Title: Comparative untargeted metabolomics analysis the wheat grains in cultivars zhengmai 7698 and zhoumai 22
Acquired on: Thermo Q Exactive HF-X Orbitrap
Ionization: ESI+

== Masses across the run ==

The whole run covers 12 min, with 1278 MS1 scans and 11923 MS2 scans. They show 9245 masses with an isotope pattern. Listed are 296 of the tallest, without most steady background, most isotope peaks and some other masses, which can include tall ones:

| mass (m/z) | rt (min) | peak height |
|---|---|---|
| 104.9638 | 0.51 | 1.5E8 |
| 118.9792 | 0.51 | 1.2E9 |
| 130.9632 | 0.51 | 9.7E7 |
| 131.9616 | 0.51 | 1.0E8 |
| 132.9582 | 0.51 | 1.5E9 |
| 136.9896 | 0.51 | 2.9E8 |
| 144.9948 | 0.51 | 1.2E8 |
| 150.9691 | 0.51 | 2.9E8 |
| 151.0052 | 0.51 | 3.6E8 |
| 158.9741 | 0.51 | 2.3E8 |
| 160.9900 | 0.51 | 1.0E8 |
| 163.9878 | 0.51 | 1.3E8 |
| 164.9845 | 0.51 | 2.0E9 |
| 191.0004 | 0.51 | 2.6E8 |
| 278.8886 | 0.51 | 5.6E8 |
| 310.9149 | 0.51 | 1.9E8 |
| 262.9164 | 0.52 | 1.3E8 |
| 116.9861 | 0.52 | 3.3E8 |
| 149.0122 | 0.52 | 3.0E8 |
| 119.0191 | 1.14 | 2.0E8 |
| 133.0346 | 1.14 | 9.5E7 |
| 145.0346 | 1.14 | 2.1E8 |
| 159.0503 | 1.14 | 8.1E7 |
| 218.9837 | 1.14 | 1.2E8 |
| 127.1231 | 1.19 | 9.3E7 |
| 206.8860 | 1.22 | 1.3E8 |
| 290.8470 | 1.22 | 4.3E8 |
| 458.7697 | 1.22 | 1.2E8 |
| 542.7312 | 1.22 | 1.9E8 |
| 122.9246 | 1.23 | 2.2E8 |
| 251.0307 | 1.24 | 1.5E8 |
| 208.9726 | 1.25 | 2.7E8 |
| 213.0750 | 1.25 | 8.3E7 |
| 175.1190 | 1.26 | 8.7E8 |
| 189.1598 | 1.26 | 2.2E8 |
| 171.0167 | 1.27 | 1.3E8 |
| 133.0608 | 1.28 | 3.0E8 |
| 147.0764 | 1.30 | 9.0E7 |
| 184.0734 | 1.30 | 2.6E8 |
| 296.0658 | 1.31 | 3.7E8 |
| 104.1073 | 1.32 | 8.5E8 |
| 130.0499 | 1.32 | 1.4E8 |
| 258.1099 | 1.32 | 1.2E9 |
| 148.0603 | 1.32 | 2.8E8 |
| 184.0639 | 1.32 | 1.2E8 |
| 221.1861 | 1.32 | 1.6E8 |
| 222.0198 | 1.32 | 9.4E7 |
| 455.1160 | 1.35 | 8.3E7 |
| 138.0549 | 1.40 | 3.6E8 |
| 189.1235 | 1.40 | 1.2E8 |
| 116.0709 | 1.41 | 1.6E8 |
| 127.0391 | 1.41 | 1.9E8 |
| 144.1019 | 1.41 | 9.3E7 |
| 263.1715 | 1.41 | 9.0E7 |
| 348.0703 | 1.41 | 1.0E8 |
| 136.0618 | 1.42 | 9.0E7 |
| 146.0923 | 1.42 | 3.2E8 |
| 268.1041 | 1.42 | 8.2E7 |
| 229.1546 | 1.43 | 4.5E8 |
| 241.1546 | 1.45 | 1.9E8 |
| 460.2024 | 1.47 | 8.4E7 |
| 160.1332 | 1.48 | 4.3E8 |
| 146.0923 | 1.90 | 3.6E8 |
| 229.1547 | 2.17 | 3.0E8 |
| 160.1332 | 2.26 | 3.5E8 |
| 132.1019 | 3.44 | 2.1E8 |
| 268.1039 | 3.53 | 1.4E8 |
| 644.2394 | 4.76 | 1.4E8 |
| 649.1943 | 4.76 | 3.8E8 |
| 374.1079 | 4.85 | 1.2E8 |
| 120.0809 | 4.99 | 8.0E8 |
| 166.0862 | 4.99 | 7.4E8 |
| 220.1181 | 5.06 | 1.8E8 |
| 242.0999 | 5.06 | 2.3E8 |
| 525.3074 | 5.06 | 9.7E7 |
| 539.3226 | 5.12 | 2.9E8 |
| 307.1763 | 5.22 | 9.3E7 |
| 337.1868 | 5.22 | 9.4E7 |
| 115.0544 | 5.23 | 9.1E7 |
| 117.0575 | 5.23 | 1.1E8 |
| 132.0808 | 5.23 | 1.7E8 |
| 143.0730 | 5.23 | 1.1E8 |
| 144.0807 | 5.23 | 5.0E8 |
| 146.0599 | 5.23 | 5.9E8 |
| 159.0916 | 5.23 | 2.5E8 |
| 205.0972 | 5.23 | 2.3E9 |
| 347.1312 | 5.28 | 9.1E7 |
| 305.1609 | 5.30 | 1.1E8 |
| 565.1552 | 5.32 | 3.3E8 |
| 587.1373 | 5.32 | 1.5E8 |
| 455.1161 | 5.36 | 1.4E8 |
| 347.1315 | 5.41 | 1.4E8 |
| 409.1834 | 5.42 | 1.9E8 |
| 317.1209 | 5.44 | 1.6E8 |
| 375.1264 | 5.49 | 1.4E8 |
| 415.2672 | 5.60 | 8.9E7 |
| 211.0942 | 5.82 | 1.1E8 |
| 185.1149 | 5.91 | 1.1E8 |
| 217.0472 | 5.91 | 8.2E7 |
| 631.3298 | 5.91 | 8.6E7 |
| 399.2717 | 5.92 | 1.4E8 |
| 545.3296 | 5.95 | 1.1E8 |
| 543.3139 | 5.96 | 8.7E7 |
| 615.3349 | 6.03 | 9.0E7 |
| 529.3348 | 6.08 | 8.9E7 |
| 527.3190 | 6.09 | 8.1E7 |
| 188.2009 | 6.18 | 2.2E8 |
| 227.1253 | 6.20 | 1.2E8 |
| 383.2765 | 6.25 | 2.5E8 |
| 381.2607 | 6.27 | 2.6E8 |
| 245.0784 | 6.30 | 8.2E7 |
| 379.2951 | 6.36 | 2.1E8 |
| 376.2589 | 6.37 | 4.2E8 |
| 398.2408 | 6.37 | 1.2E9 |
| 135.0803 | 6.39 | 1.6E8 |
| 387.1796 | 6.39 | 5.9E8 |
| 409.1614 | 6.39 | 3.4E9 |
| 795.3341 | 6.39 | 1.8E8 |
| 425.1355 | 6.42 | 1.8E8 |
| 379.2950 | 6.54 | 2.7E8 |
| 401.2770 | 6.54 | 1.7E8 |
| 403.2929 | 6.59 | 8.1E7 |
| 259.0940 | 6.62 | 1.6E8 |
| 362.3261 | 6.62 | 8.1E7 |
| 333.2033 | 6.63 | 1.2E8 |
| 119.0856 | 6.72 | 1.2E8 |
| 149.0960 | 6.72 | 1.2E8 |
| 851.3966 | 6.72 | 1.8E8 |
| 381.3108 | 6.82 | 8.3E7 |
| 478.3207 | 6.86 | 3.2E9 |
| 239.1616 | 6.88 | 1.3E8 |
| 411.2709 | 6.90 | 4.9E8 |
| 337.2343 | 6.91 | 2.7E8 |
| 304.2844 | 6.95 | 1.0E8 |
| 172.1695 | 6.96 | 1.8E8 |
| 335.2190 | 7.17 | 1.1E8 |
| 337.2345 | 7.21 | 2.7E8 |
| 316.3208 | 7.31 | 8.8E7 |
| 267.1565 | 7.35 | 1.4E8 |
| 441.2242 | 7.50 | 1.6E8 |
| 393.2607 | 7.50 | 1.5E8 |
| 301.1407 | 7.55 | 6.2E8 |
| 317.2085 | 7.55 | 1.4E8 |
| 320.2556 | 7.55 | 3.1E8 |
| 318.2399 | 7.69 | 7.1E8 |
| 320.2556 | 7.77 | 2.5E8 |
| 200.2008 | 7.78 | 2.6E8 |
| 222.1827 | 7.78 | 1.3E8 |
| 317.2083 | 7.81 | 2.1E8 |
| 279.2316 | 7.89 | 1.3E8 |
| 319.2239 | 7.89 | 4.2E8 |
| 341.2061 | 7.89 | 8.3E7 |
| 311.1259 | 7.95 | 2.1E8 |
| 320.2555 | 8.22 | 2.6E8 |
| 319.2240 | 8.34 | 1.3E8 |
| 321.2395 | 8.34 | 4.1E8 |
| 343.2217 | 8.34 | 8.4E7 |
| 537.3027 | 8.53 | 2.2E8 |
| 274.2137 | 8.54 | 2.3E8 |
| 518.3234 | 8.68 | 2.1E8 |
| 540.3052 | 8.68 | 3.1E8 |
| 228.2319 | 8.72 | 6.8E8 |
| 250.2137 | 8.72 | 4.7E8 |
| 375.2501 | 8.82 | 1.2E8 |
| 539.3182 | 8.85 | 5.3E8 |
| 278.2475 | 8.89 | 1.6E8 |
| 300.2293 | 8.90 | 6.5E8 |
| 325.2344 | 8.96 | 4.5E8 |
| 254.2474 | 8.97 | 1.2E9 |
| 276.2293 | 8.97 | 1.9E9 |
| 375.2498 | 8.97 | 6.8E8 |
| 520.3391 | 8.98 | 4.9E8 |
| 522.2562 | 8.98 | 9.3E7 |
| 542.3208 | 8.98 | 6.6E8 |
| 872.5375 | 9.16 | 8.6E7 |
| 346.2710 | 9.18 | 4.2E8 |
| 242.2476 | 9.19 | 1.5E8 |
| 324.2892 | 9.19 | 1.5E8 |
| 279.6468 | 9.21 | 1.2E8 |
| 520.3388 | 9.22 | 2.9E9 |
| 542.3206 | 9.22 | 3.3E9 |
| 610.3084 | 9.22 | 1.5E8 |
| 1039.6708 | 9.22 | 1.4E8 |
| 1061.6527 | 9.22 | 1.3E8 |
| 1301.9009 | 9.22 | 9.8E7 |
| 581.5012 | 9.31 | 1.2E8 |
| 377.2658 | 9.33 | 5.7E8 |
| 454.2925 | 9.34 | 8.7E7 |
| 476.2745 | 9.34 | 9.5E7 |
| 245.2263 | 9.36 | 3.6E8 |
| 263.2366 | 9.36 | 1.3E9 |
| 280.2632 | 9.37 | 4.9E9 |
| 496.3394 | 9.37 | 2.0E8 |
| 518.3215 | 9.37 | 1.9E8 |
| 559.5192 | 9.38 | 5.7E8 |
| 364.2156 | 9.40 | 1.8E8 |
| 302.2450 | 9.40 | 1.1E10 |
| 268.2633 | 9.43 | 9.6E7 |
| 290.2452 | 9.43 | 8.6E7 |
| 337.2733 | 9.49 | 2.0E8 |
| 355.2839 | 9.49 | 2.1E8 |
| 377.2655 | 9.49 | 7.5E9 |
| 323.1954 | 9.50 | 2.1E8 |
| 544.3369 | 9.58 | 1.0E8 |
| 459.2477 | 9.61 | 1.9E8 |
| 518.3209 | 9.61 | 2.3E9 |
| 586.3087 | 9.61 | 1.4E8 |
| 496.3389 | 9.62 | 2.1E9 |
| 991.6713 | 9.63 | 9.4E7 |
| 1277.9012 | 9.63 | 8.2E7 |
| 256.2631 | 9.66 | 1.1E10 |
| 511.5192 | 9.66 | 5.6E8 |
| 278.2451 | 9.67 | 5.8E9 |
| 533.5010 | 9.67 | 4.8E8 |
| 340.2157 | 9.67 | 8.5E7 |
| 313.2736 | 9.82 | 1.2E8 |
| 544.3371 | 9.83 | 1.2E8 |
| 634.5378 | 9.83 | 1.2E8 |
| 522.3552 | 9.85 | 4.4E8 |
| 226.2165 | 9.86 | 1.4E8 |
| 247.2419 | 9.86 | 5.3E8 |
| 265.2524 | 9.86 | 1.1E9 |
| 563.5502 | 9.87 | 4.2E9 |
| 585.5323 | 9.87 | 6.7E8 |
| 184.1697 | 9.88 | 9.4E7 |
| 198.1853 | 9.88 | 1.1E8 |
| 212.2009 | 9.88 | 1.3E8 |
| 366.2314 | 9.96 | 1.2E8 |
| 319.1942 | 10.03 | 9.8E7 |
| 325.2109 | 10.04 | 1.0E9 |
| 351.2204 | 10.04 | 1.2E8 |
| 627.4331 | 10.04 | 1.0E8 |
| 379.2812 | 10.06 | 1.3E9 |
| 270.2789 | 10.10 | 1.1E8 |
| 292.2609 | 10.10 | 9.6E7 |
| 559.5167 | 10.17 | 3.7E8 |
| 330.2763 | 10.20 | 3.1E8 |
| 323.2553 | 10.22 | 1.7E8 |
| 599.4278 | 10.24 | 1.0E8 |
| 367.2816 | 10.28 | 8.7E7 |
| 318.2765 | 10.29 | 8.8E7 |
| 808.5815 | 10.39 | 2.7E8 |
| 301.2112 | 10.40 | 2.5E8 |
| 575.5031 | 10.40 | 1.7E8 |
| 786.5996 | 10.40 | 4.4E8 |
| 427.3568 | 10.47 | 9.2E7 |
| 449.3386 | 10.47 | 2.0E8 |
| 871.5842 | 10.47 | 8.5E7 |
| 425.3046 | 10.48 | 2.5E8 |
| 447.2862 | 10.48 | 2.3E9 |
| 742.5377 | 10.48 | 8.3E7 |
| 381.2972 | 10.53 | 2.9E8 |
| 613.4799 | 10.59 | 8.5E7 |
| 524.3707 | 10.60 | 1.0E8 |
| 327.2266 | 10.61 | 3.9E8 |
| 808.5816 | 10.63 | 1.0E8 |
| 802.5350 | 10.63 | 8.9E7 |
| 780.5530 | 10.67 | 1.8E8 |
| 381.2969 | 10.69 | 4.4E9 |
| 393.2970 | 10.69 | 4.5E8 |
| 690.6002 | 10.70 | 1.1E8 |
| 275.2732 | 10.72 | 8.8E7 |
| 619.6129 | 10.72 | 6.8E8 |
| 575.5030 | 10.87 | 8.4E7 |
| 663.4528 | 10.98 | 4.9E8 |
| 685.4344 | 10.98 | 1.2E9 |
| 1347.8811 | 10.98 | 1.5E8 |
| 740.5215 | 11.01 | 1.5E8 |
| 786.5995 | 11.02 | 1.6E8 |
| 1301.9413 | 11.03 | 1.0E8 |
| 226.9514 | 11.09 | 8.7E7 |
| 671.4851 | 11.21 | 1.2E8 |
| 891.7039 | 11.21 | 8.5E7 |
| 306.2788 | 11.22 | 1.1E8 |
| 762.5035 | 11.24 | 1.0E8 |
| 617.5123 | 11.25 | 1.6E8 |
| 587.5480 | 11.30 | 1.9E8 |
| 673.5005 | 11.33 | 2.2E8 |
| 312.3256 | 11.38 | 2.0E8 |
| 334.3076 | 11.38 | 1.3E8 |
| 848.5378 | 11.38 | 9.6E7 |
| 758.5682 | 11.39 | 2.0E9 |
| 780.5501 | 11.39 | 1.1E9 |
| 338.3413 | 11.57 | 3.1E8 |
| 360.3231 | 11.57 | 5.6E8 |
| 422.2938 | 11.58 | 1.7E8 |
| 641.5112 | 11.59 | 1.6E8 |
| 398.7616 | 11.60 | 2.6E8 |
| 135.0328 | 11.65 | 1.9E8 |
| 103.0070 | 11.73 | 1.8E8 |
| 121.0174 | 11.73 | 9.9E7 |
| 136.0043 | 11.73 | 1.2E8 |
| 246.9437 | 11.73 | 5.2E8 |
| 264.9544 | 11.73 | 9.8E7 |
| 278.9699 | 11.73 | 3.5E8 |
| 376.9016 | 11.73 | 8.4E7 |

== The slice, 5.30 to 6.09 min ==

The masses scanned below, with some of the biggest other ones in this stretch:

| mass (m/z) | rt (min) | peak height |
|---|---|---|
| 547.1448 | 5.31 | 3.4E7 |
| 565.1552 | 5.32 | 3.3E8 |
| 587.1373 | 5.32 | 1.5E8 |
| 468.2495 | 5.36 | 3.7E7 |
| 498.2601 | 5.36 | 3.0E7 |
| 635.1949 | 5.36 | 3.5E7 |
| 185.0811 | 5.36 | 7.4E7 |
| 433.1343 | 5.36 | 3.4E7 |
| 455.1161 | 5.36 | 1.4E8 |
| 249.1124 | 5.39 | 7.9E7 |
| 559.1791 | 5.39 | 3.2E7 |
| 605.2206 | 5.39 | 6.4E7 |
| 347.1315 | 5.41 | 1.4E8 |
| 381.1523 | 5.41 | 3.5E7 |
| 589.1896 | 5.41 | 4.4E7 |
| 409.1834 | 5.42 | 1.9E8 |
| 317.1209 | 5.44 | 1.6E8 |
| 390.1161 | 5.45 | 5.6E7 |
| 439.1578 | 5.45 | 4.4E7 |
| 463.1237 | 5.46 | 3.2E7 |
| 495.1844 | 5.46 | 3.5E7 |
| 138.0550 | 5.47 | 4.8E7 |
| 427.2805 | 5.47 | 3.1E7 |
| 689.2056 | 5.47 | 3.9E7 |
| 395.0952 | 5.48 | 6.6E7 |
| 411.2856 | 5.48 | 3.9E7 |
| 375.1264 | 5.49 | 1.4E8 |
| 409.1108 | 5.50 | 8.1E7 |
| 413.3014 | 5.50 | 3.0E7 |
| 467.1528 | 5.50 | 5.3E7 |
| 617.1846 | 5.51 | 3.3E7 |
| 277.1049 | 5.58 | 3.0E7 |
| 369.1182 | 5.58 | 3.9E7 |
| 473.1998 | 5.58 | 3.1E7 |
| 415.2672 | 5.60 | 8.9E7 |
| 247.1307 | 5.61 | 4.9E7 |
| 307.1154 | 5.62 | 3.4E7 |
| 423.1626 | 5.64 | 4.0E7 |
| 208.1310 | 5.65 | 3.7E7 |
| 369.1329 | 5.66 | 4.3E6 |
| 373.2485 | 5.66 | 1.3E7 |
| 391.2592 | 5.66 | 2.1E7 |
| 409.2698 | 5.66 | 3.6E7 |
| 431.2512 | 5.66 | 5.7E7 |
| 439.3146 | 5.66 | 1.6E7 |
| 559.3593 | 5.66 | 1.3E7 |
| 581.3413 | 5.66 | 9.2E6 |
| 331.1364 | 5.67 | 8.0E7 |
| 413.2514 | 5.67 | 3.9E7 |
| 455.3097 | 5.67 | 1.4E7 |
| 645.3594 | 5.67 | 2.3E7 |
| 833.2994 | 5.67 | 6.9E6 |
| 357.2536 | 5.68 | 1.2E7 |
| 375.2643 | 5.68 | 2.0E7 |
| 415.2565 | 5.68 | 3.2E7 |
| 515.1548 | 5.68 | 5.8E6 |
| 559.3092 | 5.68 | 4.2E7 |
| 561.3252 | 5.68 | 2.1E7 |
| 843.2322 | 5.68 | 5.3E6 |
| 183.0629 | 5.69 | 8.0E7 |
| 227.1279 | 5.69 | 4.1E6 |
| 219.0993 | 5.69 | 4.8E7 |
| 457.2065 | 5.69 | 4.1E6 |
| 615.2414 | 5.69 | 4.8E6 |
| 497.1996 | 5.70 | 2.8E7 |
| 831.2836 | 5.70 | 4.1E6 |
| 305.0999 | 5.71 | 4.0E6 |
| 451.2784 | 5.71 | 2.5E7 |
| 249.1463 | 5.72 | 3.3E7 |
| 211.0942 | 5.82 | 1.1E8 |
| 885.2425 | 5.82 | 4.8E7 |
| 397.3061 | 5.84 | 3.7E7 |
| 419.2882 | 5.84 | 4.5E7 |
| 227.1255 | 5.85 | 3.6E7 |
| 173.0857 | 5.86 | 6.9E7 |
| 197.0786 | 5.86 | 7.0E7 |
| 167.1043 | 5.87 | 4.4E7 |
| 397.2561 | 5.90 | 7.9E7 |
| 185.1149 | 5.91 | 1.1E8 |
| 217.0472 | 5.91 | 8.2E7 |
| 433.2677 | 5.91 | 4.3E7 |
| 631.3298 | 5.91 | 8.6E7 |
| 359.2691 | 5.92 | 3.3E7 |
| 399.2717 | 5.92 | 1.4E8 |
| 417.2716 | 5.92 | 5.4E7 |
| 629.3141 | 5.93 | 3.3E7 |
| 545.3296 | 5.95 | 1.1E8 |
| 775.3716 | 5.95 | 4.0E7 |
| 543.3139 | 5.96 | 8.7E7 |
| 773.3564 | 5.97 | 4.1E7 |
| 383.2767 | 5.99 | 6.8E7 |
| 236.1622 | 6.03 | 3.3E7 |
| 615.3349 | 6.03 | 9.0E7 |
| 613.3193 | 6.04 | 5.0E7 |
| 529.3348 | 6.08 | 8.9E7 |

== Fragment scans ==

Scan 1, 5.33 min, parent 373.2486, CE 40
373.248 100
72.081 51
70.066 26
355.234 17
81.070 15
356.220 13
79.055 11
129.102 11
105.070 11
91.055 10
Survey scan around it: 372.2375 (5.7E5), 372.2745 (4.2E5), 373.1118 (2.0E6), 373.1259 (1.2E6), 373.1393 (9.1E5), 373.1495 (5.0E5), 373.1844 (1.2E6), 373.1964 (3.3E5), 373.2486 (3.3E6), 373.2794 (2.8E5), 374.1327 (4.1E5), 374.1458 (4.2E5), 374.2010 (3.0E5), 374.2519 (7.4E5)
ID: Composition C22H33N2O3+; not identified further.
Peak formulas, by exact mass:
- m/z 70.066 C4H8N+
- m/z 72.081 C4H10N+
- m/z 79.055 C6H7+
- m/z 81.070 C6H9+
- m/z 91.055 C7H7+
- m/z 105.070 C8H9+
- m/z 129.102 C6H13N2O+
- m/z 373.248 C22H33N2O3+ (precursor)

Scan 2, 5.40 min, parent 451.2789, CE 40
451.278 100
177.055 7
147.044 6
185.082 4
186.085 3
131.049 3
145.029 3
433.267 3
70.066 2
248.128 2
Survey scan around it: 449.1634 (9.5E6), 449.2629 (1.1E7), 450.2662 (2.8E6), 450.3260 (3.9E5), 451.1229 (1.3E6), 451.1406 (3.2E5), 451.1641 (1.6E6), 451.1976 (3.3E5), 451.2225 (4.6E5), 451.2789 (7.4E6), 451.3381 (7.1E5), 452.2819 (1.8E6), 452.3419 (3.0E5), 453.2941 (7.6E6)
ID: Small ions: 70.066 C4H8N+.

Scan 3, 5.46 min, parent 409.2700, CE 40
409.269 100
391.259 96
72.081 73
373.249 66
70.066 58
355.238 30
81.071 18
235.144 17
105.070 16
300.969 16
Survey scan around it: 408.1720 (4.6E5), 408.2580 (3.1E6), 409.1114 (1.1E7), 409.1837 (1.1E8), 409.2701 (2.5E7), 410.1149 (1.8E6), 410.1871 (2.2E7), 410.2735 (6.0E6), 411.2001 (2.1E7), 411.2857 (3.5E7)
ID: Ion formula probably C22H37N2O5+. The spectrum may be mixed.
Peak formulas, by exact mass:
- m/z 70.066 C4H8N+
- m/z 72.081 C4H10N+
- m/z 81.071 C6H9+
- m/z 105.070 C8H9+
- m/z 235.144 C13H19N2O2+
- m/z 355.238 C22H31N2O2+
- m/z 373.249 C22H33N2O3+
- m/z 391.259 C22H35N2O4+
- m/z 409.269 C22H37N2O5+ (precursor)

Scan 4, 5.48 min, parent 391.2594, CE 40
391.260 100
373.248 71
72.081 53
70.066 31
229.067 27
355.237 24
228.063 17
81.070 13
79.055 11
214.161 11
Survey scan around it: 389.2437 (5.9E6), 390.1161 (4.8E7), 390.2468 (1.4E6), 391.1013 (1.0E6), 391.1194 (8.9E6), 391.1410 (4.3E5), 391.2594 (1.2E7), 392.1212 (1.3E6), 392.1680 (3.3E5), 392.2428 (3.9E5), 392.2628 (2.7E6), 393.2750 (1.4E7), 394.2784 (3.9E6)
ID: Appears at about the same time as scan 3, and the two masses fit one molecule, C22H36N2O5, as [M+H]+ there and [M+H-H2O]+ here. The ion is then C22H35N2O4+.
Peak formulas, by exact mass:
- m/z 70.066 C4H8N+
- m/z 72.081 C4H10N+
- m/z 79.055 C6H7+
- m/z 81.070 C6H9+
- m/z 214.161 C15H20N+
- m/z 373.248 C22H33N2O3+
- m/z 391.260 C22H35N2O4+ (precursor)

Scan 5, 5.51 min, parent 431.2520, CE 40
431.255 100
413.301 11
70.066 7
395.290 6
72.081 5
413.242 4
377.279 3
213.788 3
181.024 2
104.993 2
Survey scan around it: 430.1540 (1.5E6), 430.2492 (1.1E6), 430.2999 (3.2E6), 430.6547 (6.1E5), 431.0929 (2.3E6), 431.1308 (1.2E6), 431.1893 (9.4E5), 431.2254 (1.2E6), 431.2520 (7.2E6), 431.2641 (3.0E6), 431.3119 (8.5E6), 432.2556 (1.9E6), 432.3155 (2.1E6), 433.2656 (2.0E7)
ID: Elutes with scan 3, and together they fit one molecule, C22H36N2O5, as [M+H]+ there and [M+Na]+ here. Without that clue: Mass differences fit H2O to 413.242. Small ions: 72.081 C4H10N+, 70.066 C4H8N+. The spectrum may be mixed.

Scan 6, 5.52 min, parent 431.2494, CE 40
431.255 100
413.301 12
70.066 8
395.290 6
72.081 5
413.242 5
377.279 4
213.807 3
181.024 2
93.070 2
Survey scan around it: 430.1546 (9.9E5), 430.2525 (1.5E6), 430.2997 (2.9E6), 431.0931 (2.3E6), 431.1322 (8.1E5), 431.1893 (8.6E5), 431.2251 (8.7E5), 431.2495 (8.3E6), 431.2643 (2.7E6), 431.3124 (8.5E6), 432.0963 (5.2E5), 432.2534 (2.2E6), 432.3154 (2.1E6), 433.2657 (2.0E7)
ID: Appears at about the same time as scan 3, and together they fit one molecule, C22H36N2O5, as [M+H]+ there and [M+Na]+ here. Going by this scan only: Small ions: 93.070 C7H9+, 72.081 C4H10N+, 70.066 C4H8N+. The spectrum may be mixed.

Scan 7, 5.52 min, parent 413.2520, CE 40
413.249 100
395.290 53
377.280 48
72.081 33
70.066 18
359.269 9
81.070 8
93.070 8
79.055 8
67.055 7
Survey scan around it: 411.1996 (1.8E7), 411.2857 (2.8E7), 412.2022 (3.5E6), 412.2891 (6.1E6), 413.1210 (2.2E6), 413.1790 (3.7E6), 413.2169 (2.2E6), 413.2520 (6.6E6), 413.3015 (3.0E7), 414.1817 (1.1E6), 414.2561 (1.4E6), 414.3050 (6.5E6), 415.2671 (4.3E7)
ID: Small ions: 93.070 C7H9+, 81.070 C6H9+, 79.055 C6H7+, 72.081 C4H10N+, 70.066 C4H8N+, 67.055 C5H7+. The spectrum may be mixed.

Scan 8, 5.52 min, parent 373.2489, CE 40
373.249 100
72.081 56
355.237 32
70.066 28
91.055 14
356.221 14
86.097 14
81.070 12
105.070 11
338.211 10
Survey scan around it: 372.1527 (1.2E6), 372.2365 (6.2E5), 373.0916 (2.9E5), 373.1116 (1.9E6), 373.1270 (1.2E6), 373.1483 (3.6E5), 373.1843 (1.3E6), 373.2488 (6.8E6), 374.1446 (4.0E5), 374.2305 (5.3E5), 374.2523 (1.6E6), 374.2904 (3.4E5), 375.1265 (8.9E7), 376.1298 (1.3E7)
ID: Comes out with scan 3, and together they fit one molecule, C22H36N2O5, as [M+H]+ there and [M+H-2H2O]+ here. So this ion is probably C22H33N2O3+.
Peak formulas, by exact mass:
- m/z 70.066 C4H8N+
- m/z 72.081 C4H10N+
- m/z 81.070 C6H9+
- m/z 86.097 C5H12N+
- m/z 91.055 C7H7+
- m/z 105.070 C8H9+
- m/z 338.211 C22H28NO2+
- m/z 373.249 C22H33N2O3+ (precursor)

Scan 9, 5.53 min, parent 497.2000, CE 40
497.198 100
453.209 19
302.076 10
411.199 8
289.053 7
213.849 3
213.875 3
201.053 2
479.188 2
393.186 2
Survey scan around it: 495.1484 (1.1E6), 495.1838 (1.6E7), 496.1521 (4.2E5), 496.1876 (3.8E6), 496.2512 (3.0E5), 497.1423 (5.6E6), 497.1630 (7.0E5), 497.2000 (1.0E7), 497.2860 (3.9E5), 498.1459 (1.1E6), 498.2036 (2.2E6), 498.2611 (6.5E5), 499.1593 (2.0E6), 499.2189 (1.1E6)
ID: Ion C22H34NaO11+, likely [M+Na]+ of C22H34O11; structure open. A better scan would help confirm this.
Peak formulas, by exact mass:
- m/z 201.053 C10H10NaO3+
- m/z 289.053 C9H14NaO9+
- m/z 411.199 C19H32NaO8+
- m/z 453.209 C21H34NaO9+
- m/z 497.198 C22H34NaO11+ (precursor)

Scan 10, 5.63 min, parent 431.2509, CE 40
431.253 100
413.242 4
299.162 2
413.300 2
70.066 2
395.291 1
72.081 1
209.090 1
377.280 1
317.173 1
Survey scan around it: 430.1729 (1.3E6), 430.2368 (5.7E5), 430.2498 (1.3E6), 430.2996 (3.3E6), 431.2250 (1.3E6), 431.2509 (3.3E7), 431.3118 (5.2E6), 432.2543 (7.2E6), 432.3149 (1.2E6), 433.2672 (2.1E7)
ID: Comes out with scan 3, and together they fit one molecule, C22H36N2O5, as [M+H]+ there and [M+Na]+ here. Without that clue: Mass differences fit H2O to 413.242. Small ions: 72.081 C4H10N+, 70.066 C4H8N+.

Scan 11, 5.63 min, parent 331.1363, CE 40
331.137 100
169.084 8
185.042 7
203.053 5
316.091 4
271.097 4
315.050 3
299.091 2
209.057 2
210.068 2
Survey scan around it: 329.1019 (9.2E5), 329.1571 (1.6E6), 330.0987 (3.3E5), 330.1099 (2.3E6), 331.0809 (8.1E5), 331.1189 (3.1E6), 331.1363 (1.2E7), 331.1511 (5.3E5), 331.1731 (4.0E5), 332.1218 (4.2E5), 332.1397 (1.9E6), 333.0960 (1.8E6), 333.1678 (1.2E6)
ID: Ion C13H24NaO8+, likely [M+Na]+ of C13H24O8; structure open.

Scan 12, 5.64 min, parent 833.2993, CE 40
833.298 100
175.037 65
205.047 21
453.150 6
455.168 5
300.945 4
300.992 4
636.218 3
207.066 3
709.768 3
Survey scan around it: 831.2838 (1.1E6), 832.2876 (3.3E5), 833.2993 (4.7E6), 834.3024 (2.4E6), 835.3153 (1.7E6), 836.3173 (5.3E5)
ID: Ion C42H50NaO16+, likely [M+Na]+ of C42H50O16; structure open.
Peak formulas, by exact mass:
- m/z 175.037 C8H8NaO3+
- m/z 205.047 C9H10NaO4+
- m/z 207.066 C11H11O4+
- m/z 453.150 C32H21O3+
- m/z 455.168 C23H28NaO8+
- m/z 833.298 C42H50NaO16+ (precursor)
Structure candidates for C42H50O16 [M+Na]+, most likely first:
- COc1cc(C(O)C(CO)Oc2c(OC)cc(C3OCC4C(c5cc(OC)c(OC(CO)C(O)c6ccc(O)c(OC)c6)c(OC)c5)OCC34)cc2OC)ccc1O: 0.22
- COc1cc(C(O)C(CO)Oc2ccc(C(O)C(CO)Oc3c(OC)cc(C4OCC5C(c6cc(OC)c(O)c(OC)c6)OCC45)cc3OC)cc2OC)ccc1O: 0.06
- COc1cc(C(O)C(CO)Oc2c(OC)cc(C(O)C(CO)Oc3c(OC)cc(C4Oc5c(OC)cc(C=CCO)cc5C4CO)cc3OC)cc2OC)ccc1O: 0.05
- COc1cc(C(O)C(CO)Oc2c(OC)cc(C3OCC4C(c5cc(OC)c(OC(CO)C(O)c6cccc(O)c6OC)c(OC)c5)OCC34)cc2OC)ccc1O: 0.04
- not listed: 0.63

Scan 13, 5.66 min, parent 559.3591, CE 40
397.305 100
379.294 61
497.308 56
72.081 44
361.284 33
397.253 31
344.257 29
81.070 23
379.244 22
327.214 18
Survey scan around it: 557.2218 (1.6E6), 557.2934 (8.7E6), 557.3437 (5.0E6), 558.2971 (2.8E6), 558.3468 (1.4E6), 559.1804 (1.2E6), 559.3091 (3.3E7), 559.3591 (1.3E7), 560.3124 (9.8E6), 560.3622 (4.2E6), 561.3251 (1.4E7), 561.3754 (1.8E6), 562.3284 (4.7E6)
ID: Small ions: 81.070 C6H9+, 72.081 C4H10N+. The spectrum may be mixed.

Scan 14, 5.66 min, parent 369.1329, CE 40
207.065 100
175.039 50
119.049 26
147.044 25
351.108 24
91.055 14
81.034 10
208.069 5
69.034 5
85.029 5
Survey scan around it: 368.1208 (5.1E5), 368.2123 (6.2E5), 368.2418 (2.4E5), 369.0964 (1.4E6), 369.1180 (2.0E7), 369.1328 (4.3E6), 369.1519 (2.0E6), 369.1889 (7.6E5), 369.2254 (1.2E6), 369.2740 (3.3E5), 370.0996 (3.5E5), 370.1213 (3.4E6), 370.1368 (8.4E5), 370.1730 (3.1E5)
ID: Ion formula probably C21H21O6+. Another ion of the same compound would help confirm this. The spectrum may be mixed.
Peak formulas, by exact mass:
- m/z 69.034 C4H5O+
- m/z 81.034 C5H5O+
- m/z 85.029 C4H5O2+
- m/z 91.055 C7H7+
- m/z 119.049 C8H7O+
- m/z 147.044 C9H7O2+
- m/z 175.039 C10H7O3+
- m/z 207.065 C11H11O4+

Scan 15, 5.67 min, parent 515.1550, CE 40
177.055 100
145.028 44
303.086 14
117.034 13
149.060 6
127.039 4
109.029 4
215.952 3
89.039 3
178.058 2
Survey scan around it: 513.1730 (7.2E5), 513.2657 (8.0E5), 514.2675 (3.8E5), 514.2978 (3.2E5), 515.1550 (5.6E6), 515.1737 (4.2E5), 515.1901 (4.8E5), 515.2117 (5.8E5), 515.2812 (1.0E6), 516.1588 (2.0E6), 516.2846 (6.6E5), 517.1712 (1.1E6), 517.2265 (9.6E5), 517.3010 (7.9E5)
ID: Ion C26H27O11+, likely [M+H]+ of C26H26O11; structure open. Likely class: Cinnamic acids and derivatives.
Peak formulas, by exact mass:
- m/z 117.034 C8H5O+
- m/z 127.039 C6H7O3+
- m/z 145.028 C9H5O2+
- m/z 149.060 C9H9O2+
- m/z 177.055 C10H9O3+
- m/z 303.086 C16H15O6+
Structure candidates for C26H28O12 [M+H-H2O]+, most likely first:
- COc1cc(C=CC(=O)OC2C(O)C(O)C(O)C(OC(=O)C=Cc3ccc(O)c(OC)c3)C2O)ccc1O: 0.09
- COc1cc(C=CC(=O)OC2C(O)C(O)C(OC(=O)C=Cc3ccc(O)c(OC)c3)C(O)C2O)ccc1O: 0.06
- not listed: 0.85

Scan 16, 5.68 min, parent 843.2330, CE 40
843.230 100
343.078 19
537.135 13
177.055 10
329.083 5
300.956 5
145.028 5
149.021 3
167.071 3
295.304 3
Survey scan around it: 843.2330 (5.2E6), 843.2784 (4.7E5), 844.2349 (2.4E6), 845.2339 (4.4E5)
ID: Ion C38H44NaO20+, likely [M+Na]+ of C38H44O20; structure open. Likely class: Carboxylic acids and derivatives.
Peak formulas, by exact mass:
- m/z 145.028 C9H5O2+
- m/z 149.021 C6H6NaO3+
- m/z 167.071 C9H11O3+
- m/z 177.055 C10H9O3+
- m/z 329.083 C21H13O4+
- m/z 843.230 C38H44NaO20+ (precursor)

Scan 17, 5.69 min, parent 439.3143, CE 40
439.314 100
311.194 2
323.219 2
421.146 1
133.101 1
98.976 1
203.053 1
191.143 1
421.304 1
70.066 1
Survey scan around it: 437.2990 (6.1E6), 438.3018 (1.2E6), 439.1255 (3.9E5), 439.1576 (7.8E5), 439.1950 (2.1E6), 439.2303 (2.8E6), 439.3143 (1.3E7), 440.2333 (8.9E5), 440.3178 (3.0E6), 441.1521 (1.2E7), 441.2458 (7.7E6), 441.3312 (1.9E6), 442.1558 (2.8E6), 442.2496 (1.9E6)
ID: Mass differences fit H2O to 421.304. Small ions: 133.101 C10H13+, 70.066 C4H8N+.

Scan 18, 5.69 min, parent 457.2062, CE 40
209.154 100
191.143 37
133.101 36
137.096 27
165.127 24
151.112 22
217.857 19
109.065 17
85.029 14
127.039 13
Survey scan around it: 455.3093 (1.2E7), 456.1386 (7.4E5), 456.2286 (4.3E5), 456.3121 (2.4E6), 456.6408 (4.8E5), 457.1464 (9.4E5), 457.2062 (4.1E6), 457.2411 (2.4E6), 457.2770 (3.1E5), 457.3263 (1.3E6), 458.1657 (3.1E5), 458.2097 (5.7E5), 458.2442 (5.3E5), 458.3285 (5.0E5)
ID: Ion C22H33O10+, likely [M+H]+ of C22H32O10; structure open. Likely class: Fatty Acyls. The spectrum may be mixed.
Peak formulas, by exact mass:
- m/z 85.029 C4H5O2+
- m/z 109.065 C7H9O+
- m/z 127.039 C6H7O3+
- m/z 133.101 C10H13+
- m/z 137.096 C9H13O+
- m/z 151.112 C10H15O+
- m/z 165.127 C11H17O+
- m/z 191.143 C13H19O+
- m/z 209.154 C13H21O2+
Structure candidates for C22H32O10 [M+H]+, most likely first:
- CC1=CC(=O)CC(C)(C)C1C=CC(C)OC1OC(COC(=O)CC(=O)O)C(O)C(O)C1O (in silico): 0.19
- not listed: 0.81

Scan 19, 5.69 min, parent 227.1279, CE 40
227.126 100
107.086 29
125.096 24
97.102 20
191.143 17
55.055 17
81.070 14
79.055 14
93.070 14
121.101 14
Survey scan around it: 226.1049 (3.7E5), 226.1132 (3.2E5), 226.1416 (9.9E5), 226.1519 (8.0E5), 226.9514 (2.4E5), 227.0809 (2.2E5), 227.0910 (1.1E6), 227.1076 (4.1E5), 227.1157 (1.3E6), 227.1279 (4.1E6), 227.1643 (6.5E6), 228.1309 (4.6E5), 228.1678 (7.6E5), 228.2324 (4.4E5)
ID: Mass differences fit C6H10O4 to 81.070. Candidate ion formulas, none certain: C12H19O4+ 0.76. Top candidate: [M+H]+ of C12H18O4. Assuming C12H19O4+: peaks explained: 125.096 C8H13O+, 121.101 C9H13+, 107.086 C8H11+, 97.102 C7H13+, 93.070 C7H9+, 81.070 C6H9+, 79.055 C6H7+, 55.055 C4H7+. The spectrum may be mixed.

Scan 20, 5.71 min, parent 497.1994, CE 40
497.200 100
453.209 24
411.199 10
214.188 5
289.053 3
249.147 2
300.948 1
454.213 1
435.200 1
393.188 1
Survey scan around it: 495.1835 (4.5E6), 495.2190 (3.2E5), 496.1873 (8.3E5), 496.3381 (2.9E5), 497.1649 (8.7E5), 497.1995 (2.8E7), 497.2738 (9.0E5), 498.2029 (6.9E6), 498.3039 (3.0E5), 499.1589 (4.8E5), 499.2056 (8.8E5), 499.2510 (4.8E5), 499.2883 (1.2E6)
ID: Ion C22H34NaO11+, likely [M+Na]+ of C22H34O11; structure open.
Peak formulas, by exact mass:
- m/z 249.147 C13H22NaO3+
- m/z 289.053 C9H14NaO9+
- m/z 411.199 C19H32NaO8+
- m/z 453.209 C21H34NaO9+
- m/z 497.200 C22H34NaO11+ (precursor)

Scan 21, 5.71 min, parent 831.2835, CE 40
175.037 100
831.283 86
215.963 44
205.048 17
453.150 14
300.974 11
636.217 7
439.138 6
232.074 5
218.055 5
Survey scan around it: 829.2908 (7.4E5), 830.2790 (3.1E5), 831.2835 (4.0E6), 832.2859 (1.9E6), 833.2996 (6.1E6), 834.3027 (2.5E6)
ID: Ion C42H48NaO16+, likely [M+Na]+ of C42H48O16; structure open.
Peak formulas, by exact mass:
- m/z 175.037 C8H8NaO3+
- m/z 205.048 C9H10NaO4+
- m/z 453.150 C32H21O3+
- m/z 831.283 C42H48NaO16+ (precursor)
Structure candidates for C42H48O16 [M+Na]+, most likely first:
- COc1cc(C(=O)C(CO)Oc2c(OC)cc(C3OCC4C(c5cc(OC)c(OC(CO)C(O)c6ccc(O)c(OC)c6)c(OC)c5)OCC34)cc2OC)ccc1O (in silico): 0.07
- COc1cc(C(=O)C(CO)Oc2ccc(C(O)C(CO)Oc3c(OC)cc(C4OCC5C(c6cc(OC)c(O)c(OC)c6)OCC45)cc3OC)cc2OC)ccc1O (in silico): 0.03
- COc1cc(C(=O)C(CO)Oc2c(OC)cc(C3OCC4C(c5cc(OC)c(OC(CO)C(O)c6cccc(O)c6OC)c(OC)c5)OCC34)cc2OC)ccc1O (in silico): 0.03
- not listed: 0.87

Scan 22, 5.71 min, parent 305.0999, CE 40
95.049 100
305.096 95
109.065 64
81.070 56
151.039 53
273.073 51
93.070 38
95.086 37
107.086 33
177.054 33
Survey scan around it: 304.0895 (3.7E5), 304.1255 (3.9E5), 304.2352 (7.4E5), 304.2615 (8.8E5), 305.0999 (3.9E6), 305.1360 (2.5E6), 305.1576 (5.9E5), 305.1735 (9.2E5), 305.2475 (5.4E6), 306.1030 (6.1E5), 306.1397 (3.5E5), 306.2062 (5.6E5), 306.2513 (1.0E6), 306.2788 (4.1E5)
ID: Small ions: 109.065 C7H9O+, 107.086 C8H11+, 95.086 C7H11+, 95.049 C6H7O+, 93.070 C7H9+, 81.070 C6H9+. The spectrum may be mixed.

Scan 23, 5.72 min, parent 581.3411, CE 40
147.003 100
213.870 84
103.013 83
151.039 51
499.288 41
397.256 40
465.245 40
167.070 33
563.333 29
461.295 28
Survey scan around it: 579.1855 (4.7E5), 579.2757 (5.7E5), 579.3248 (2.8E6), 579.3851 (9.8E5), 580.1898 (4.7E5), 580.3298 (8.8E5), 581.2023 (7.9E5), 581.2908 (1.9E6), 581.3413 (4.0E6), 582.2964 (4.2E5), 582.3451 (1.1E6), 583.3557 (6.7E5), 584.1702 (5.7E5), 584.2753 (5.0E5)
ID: Mass differences fit H2O to 563.333.

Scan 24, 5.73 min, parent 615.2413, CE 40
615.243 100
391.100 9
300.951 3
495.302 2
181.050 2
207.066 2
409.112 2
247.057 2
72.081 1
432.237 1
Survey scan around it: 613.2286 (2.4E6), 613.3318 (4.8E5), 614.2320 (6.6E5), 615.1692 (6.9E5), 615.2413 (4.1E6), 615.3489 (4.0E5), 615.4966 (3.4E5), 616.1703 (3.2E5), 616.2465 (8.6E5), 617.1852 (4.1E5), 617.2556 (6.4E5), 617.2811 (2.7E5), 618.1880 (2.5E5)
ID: Ion formula probably C32H39O12+. Another ion of the same compound would help confirm this.

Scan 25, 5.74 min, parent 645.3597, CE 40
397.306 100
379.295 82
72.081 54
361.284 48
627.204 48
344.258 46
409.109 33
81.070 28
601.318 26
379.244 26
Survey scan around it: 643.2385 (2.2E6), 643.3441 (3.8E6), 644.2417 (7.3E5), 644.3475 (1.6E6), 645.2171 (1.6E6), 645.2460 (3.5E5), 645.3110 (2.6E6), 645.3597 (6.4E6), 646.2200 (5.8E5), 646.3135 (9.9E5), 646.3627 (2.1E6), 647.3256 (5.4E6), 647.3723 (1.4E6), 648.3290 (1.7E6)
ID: Small ions: 81.070 C6H9+, 72.081 C4H10N+. Candidate ion formulas, none certain: C31H53N2O12+ 0.10.

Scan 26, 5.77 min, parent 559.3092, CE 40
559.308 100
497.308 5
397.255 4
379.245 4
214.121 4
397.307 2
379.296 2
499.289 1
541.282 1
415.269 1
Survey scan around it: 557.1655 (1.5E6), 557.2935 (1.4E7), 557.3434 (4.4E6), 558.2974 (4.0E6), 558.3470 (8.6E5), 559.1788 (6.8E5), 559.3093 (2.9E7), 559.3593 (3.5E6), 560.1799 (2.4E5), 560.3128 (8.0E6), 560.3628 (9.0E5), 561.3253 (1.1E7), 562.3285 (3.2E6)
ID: Mass differences fit C2H4O2 to 499.289, C6H12O6 to 379.245.

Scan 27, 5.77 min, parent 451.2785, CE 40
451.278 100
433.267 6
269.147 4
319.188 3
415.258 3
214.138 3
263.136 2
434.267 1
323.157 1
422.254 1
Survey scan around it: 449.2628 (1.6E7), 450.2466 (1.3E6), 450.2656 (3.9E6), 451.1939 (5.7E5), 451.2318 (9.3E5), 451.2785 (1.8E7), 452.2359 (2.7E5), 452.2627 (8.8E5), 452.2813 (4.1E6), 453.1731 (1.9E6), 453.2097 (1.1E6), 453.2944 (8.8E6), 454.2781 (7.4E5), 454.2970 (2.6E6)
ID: Mass differences fit 2 H2O to 415.258. Candidate ion formulas, none certain: C22H40N2NaO6+ 0.16.

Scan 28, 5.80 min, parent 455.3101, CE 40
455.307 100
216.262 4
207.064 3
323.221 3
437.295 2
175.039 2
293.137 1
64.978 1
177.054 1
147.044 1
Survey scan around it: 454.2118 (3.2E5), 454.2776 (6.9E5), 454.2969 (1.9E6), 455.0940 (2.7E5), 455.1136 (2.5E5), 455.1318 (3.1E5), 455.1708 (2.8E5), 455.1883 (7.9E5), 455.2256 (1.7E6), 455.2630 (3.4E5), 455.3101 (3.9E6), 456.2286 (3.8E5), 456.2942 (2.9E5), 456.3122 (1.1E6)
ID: Not annotated. The spectrum may be mixed.

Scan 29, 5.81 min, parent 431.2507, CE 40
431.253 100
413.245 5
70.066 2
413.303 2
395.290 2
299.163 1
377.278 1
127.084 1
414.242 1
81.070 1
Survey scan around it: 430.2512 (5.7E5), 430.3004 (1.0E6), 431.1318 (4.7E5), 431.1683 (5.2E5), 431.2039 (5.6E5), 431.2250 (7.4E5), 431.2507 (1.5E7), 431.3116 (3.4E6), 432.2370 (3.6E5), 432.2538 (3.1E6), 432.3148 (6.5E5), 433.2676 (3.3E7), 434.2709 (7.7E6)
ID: This mass peaks at the same time as that of scan 3, and the two masses fit one molecule, C22H36N2O5, as [M+H]+ there and [M+Na]+ here. So this ion is probably C22H36N2NaO5+.

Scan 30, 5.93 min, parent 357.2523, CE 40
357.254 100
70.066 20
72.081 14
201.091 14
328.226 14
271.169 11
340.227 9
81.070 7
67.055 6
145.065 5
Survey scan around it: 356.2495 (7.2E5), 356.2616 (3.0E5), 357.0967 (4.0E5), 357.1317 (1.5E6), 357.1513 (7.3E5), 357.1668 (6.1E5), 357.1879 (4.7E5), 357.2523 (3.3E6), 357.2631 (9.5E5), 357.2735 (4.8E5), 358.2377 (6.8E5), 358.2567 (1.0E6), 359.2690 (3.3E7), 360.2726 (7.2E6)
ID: Ion formula probably C22H33N2O2+. The spectrum may be mixed.
Peak formulas, by exact mass:
- m/z 67.055 C5H7+
- m/z 70.066 C4H8N+
- m/z 72.081 C4H10N+
- m/z 81.070 C6H9+
- m/z 145.065 C10H9O+
- m/z 201.091 C13H13O2+
- m/z 271.169 C18H23O2+
- m/z 340.227 C22H30NO2+
- m/z 357.254 C22H33N2O2+ (precursor)

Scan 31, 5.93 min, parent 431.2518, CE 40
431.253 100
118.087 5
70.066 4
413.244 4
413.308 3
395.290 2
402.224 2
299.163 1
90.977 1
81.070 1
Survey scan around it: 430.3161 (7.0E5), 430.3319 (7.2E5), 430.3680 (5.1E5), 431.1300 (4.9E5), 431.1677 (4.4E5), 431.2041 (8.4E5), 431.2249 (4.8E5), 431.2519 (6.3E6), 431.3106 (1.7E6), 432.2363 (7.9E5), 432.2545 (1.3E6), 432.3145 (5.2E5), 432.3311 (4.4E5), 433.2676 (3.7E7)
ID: This mass peaks at the same time as that of scan 3, and the two masses fit one molecule, C22H36N2O5, as [M+H]+ there and [M+Na]+ here. The ion is then C22H36N2NaO5+.
Peak formulas, by exact mass:
- m/z 70.066 C4H8N+
- m/z 81.070 C6H9+
- m/z 118.087 C5H12NO2+
- m/z 299.163 C17H24NaO3+
- m/z 402.224 C21H33NNaO5+
- m/z 413.244 C22H34N2NaO4+
- m/z 431.253 C22H36N2NaO5+ (precursor)

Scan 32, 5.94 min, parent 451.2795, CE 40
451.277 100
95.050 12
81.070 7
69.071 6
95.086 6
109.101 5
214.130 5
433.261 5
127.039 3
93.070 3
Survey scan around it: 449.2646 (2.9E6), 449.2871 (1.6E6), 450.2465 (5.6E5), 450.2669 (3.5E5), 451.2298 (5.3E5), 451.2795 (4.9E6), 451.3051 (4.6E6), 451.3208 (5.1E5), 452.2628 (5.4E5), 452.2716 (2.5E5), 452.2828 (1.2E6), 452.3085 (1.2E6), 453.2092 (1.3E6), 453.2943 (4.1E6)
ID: Small ions: 127.039 C6H7O3+, 109.101 C8H13+, 95.086 C7H11+, 95.050 C6H7O+, 93.070 C7H9+, 81.070 C6H9+, 69.071 C5H9+. Candidate ion formulas, none certain: C24H39N2O6+ 0.29. The spectrum may be mixed.

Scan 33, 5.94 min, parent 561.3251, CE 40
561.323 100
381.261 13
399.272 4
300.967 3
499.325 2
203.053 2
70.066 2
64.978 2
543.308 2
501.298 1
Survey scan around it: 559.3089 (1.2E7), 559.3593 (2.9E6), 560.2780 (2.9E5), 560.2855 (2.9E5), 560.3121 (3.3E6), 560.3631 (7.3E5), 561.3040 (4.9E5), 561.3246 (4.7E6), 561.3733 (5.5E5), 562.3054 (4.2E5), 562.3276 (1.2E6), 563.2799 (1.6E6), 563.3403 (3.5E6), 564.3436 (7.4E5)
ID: Mass differences fit C6H10O5 to 399.272, C6H12O6 to 381.261. Small ions: 70.066 C4H8N+.

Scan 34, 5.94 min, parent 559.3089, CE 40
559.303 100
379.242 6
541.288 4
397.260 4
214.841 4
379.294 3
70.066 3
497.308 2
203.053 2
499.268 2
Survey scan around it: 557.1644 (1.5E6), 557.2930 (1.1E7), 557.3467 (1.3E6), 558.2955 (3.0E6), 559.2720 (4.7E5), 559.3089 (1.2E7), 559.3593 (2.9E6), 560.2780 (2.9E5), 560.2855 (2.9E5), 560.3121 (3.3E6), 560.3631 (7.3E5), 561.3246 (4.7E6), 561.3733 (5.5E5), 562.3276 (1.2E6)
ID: Small ions: 70.066 C4H8N+.

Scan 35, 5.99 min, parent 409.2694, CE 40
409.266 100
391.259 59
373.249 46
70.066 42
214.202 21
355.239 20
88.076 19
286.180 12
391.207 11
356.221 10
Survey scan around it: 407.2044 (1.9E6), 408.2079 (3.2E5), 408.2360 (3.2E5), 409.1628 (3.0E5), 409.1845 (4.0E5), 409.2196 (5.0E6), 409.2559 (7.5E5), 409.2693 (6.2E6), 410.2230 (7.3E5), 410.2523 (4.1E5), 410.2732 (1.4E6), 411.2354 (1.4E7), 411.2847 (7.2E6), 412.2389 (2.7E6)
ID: Mass differences fit H2O to 391.259, 2 H2O to 373.249, 3 H2O to 355.239. Candidate ion formulas, none certain: C22H37N2O5+ 0.96. Top candidate: [M+H]+ of C22H36N2O5. Assuming C22H37N2O5+: assigned product ions: 391.259 C22H35N2O4+, 373.249 C22H33N2O3+, 356.221 C22H30NO3+, 355.239 C22H31N2O2+, 88.076 C4H10NO+, 70.066 C4H8N+. The spectrum may be mixed.

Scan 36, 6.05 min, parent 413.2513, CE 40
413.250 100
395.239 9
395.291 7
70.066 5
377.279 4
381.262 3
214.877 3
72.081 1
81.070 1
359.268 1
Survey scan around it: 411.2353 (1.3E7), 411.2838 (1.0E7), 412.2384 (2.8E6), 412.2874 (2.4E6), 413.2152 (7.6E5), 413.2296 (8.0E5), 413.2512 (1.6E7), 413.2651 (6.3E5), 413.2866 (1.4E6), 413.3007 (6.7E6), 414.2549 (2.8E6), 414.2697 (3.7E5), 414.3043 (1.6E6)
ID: Small ions: 81.070 C6H9+, 72.081 C4H10N+, 70.066 C4H8N+.

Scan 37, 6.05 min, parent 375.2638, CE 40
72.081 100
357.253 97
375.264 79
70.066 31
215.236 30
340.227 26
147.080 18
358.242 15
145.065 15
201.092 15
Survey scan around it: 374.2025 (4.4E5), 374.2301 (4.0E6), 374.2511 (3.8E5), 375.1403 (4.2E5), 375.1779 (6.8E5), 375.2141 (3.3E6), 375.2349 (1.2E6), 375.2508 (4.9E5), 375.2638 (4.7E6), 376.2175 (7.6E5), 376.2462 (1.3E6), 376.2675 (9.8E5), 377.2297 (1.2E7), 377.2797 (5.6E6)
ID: Composition C22H35N2O3+; not identified further.
Peak formulas, by exact mass:
- m/z 70.066 C4H8N+
- m/z 72.081 C4H10N+
- m/z 145.065 C10H9O+
- m/z 147.080 C10H11O+
- m/z 201.092 C13H13O2+
- m/z 340.227 C22H30NO2+
- m/z 357.253 C22H33N2O2+
- m/z 375.264 C22H35N2O3+ (precursor)

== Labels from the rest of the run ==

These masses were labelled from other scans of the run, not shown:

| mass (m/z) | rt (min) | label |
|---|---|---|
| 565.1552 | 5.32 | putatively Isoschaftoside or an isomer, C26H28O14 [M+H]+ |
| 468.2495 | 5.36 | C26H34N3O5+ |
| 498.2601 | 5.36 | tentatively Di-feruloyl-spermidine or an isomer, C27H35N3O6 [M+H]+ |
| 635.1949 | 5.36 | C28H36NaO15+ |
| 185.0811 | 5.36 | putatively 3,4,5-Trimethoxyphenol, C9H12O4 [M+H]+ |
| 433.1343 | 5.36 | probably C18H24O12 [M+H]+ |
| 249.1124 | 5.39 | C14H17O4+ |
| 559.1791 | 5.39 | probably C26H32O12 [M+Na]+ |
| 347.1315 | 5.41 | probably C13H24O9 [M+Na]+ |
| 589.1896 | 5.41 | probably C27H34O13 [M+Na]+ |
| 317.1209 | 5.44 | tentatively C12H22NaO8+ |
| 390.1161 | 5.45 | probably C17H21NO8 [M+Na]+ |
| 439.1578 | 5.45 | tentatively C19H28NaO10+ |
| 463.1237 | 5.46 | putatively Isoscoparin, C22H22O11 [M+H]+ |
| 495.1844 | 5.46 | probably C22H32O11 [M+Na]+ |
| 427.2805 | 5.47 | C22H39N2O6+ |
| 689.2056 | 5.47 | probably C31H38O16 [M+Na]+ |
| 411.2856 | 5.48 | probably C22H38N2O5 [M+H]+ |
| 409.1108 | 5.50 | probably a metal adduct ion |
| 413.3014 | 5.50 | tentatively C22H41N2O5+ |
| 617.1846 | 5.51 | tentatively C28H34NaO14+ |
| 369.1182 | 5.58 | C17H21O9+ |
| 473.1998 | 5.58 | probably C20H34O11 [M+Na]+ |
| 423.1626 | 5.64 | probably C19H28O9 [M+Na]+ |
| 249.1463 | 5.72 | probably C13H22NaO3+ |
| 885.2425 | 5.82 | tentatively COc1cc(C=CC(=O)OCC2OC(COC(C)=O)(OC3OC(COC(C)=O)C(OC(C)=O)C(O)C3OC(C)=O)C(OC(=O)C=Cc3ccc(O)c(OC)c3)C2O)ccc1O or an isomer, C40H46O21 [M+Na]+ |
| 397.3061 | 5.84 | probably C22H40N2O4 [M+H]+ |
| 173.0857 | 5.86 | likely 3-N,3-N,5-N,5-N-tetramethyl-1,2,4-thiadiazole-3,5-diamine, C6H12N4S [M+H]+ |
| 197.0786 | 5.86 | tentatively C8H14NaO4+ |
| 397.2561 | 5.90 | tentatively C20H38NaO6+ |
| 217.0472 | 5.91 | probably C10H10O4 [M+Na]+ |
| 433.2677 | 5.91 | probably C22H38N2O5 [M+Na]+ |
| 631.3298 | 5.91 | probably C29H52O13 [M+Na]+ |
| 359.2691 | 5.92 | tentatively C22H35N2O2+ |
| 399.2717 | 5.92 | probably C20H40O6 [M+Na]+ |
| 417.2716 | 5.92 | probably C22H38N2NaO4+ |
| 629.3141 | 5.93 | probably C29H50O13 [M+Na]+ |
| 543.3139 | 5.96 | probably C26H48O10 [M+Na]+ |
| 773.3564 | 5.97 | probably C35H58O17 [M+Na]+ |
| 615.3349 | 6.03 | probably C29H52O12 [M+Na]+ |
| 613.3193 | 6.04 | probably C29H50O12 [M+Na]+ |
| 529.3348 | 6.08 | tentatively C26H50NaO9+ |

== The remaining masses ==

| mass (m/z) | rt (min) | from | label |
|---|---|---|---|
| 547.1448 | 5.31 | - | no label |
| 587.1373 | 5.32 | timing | probably [M+Na]+ of the molecule that gives 565.1552 (putatively Isoschaftoside or an isomer) |
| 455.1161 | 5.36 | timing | probably [M+Na]+ of the molecule that gives 433.1343 (C18H24O12) |
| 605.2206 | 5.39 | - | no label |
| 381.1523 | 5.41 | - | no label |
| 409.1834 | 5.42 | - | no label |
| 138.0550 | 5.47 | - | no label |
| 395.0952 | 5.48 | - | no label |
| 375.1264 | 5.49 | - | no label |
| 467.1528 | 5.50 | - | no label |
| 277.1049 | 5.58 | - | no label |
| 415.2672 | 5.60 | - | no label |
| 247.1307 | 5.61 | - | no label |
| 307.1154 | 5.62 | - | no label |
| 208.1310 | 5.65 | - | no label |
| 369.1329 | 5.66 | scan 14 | tentatively C21H21O6+ (the spectrum may be mixed) |
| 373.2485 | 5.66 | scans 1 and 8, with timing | probably [M+H-2H2O]+ of the molecule that gives 409.2698 (tentatively C22H36N2O5) |
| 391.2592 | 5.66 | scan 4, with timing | probably [M+H-H2O]+ of the molecule that gives 409.2698 (tentatively C22H36N2O5) |
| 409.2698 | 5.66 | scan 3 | tentatively C22H37N2O5+ (the spectrum may be mixed), which with 431.2512, 391.2592 and 373.2485 fits [M+H]+ of C22H36N2O5 |
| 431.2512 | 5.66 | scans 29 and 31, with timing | probably [M+Na]+ of the molecule that gives 409.2698 (tentatively C22H36N2O5) |
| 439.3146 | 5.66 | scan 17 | no label |
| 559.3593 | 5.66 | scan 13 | no label |
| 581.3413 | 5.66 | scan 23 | no label |
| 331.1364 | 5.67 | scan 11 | probably C13H24O8 [M+Na]+ |
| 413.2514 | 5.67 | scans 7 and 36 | no label |
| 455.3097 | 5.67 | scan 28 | no label |
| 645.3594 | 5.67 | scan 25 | no label |
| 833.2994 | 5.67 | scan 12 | probably C42H50O16 [M+Na]+ |
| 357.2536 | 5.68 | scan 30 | tentatively C22H33N2O2+ (the spectrum may be mixed) |
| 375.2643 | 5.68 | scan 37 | C22H35N2O3+ |
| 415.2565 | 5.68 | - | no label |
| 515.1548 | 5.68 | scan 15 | probably C26H26O11 [M+H]+ |
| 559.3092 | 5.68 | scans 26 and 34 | no label |
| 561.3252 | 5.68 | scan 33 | no label |
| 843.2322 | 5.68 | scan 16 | probably C38H44O20 [M+Na]+ |
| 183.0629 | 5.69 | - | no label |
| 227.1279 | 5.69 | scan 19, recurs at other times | no label (perhaps background, or a peak's tail) |
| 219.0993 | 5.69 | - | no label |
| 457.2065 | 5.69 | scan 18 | probably C22H32O10 [M+H]+ (the spectrum may be mixed) |
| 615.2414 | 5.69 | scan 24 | tentatively C32H39O12+ |
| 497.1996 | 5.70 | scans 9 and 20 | probably C22H34O11 [M+Na]+ |
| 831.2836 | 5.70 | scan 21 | probably C42H48O16 [M+Na]+ |
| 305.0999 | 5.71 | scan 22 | no label |
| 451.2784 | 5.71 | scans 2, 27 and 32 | no label |
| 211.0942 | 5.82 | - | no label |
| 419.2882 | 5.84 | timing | probably [M+Na]+ of the molecule that gives 397.3061 (C22H40N2O4) |
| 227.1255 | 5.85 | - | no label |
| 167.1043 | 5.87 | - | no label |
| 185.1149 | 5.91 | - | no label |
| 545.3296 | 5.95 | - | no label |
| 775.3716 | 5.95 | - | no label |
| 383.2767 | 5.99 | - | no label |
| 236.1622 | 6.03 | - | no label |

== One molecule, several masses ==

- At 5.32 min, 2 masses probably come from one molecule, putatively Isoschaftoside or an isomer (C26H28O14): 565.1552 [M+H]+ and 587.1373 [M+Na]+.
- At 5.36 min, 2 masses probably come from one molecule, C18H24O12: 433.1343 [M+H]+ and 455.1161 [M+Na]+.
- At 5.66 min, 4 masses probably come from one molecule, C22H36N2O5: 409.2698 [M+H]+, 431.2512 [M+Na]+, 391.2592 [M+H-H2O]+ and 373.2485 [M+H-2H2O]+.
- At 5.84 min, 2 masses probably come from one molecule, C22H40N2O4: 397.3061 [M+H]+ and 419.2882 [M+Na]+.